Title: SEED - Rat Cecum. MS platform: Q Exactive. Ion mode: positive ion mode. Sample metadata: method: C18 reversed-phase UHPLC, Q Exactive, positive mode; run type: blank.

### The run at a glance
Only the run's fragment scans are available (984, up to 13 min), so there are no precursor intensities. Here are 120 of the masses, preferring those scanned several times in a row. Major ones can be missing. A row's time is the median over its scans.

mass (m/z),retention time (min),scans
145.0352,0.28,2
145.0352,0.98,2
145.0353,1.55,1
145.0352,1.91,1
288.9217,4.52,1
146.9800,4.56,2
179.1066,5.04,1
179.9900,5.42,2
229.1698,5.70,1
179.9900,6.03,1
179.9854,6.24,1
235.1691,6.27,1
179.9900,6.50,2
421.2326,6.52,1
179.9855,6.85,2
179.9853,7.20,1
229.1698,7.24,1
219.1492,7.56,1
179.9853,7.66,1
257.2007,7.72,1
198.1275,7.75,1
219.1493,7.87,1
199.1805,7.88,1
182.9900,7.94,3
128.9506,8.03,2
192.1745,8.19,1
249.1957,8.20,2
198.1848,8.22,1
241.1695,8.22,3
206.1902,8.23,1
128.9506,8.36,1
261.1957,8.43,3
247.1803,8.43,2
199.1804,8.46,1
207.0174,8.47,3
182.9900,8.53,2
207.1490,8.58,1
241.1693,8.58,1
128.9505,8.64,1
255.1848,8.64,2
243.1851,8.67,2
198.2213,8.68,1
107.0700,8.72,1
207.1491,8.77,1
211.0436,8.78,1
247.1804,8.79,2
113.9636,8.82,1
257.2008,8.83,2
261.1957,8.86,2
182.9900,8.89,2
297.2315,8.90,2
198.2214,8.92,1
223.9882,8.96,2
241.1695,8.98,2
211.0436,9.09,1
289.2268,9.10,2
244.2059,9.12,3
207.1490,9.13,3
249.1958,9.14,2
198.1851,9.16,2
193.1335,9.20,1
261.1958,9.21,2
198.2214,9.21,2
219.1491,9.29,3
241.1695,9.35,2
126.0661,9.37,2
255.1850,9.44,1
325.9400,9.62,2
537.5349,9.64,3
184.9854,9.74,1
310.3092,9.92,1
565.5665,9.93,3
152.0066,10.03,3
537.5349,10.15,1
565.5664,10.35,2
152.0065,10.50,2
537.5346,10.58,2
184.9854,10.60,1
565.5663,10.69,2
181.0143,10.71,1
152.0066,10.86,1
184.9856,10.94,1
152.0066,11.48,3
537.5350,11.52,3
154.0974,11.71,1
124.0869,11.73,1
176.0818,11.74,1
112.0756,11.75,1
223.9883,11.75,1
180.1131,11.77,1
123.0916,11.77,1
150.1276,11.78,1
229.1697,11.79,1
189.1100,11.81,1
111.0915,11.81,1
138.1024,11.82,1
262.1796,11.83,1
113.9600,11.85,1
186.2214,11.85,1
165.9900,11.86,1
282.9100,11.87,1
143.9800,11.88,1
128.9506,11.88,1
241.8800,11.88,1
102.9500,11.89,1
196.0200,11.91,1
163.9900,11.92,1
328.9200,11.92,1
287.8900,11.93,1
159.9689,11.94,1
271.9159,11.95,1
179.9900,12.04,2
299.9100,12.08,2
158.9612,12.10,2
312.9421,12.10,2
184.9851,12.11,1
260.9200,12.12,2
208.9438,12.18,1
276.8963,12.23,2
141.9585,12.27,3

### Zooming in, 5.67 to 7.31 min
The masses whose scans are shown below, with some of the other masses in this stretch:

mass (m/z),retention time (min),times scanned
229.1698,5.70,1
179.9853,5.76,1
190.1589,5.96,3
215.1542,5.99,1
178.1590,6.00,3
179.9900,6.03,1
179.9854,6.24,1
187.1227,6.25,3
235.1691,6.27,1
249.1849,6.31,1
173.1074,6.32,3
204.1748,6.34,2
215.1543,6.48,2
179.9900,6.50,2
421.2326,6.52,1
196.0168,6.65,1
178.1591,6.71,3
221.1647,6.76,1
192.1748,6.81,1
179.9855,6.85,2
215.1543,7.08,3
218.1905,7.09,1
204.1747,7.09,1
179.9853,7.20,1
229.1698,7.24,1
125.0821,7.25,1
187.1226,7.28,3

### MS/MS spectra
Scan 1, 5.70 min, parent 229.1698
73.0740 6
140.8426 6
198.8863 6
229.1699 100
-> Tentative composition C15H21N2+. A better scan would help confirm this.

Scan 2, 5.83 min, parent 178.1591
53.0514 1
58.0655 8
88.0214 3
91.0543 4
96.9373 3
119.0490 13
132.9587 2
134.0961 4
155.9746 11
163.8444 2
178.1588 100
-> Tentative composition C12H20N+.

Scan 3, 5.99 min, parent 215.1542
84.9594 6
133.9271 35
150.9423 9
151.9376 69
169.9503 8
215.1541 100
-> Likely inorganic or metal-containing ion. Confidence 0.80.

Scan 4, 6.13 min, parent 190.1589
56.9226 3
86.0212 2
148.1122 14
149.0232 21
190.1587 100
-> Tentative composition C13H20N+.

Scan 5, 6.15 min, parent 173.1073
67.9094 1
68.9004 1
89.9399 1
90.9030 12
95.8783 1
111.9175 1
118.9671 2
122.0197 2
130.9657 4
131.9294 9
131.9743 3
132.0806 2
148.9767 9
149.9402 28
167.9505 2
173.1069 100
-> Likely inorganic or metal-containing ion. Confidence 0.80.

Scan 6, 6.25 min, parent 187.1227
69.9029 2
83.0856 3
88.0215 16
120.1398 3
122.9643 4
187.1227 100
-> Tentative composition C12H15N2+. A better scan would help confirm this.

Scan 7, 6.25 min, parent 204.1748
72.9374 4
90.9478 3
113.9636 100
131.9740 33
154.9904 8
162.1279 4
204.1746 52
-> Tentative composition C14H22N+. This ion alone may not settle the call. Much of the strong signal is not assigned to this ion.

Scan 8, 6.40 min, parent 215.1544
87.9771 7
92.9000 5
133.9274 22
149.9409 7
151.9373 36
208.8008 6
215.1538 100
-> Likely inorganic or metal-containing ion. Confidence 0.80.

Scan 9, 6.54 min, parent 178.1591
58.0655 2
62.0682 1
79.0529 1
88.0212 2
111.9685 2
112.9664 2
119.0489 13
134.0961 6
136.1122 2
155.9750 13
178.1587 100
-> Tentative composition C12H20N+.

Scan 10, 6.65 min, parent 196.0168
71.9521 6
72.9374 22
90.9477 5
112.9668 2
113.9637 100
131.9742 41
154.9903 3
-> Likely inorganic or metal-containing ion. Confidence 0.80.

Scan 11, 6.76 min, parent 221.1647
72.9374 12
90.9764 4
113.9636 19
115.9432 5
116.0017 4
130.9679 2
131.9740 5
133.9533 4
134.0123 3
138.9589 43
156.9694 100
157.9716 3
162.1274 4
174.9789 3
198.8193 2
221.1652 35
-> Likely inorganic or metal-containing ion. Confidence 0.80.

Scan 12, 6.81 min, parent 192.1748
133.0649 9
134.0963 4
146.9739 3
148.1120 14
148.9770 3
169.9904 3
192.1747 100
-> The ion is C13H22N+.

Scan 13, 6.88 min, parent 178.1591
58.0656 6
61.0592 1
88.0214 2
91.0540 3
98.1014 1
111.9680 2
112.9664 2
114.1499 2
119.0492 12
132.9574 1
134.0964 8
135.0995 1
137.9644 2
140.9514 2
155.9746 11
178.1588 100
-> Tentative composition C12H20N+.

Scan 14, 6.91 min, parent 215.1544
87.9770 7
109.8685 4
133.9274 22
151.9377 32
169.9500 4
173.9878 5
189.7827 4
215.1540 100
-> Likely inorganic or metal-containing ion. Confidence 0.80.

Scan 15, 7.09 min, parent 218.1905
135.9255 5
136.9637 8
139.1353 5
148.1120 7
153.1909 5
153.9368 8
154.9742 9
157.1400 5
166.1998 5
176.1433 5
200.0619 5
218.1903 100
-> Tentative composition C15H24N+. A better scan would help confirm this.

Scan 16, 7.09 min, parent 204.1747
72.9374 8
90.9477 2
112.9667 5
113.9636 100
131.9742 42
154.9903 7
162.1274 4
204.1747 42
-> Tentative composition C14H22N+. This ion alone may not settle the call. Much of the strong signal is not assigned to this ion.

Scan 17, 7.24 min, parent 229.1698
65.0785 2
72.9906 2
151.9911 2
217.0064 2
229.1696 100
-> Tentative composition C15H21N2+. A better scan would help confirm this.

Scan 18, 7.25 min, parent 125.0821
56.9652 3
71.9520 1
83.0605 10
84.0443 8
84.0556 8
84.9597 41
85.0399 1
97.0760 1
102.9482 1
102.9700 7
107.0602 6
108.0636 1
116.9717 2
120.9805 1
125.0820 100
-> Ion C5H9N4+, likely [M+H]+ of C5H8N4; structure open.

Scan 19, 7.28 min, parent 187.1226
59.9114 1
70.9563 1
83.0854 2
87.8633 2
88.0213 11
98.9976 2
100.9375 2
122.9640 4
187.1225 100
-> Tentative composition C12H15N2+. A better scan would help confirm this.

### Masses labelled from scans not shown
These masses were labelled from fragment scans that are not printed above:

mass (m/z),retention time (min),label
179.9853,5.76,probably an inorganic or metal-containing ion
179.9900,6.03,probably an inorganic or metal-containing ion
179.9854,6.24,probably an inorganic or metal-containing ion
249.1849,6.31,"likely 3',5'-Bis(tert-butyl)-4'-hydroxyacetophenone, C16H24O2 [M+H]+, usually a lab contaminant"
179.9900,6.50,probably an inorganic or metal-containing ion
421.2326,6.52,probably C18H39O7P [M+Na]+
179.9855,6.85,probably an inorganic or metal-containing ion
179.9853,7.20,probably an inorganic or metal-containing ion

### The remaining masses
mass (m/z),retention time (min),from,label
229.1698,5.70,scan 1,tentatively C15H21N2+
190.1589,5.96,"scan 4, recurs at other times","tentatively C13H20N+ (perhaps background, or a peak's tail)"
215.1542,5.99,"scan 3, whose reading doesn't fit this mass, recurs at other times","not assigned (perhaps background, or a peak's tail)"
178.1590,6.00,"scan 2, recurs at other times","tentatively C12H20N+ (perhaps background, or a peak's tail)"
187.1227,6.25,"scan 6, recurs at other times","tentatively C12H15N2+ (perhaps background, or a peak's tail)"
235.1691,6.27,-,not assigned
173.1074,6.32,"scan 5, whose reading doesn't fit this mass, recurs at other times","not assigned (perhaps background, or a peak's tail)"
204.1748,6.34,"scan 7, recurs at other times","tentatively C14H22N+ (the spectrum may be mixed) (perhaps background, or a peak's tail)"
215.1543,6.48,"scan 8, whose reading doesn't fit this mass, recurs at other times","not assigned (perhaps background, or a peak's tail)"
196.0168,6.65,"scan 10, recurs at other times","probably an inorganic or metal-containing ion (perhaps background, or a peak's tail)"
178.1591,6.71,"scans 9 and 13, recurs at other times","tentatively C12H20N+ (perhaps background, or a peak's tail)"
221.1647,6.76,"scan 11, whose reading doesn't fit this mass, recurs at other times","not assigned (perhaps background, or a peak's tail)"
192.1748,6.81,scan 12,probably C13H22N+
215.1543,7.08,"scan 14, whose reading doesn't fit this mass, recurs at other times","not assigned (perhaps background, or a peak's tail)"
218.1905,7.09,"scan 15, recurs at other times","tentatively C15H24N+ (perhaps background, or a peak's tail)"
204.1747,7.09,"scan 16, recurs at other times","tentatively C14H22N+ (the spectrum may be mixed) (perhaps background, or a peak's tail)"
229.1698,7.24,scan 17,tentatively C15H21N2+
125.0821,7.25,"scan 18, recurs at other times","probably C5H8N4 [M+H]+ (perhaps background, or a peak's tail)"
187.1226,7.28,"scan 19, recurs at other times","tentatively C12H15N2+ (perhaps background, or a peak's tail)"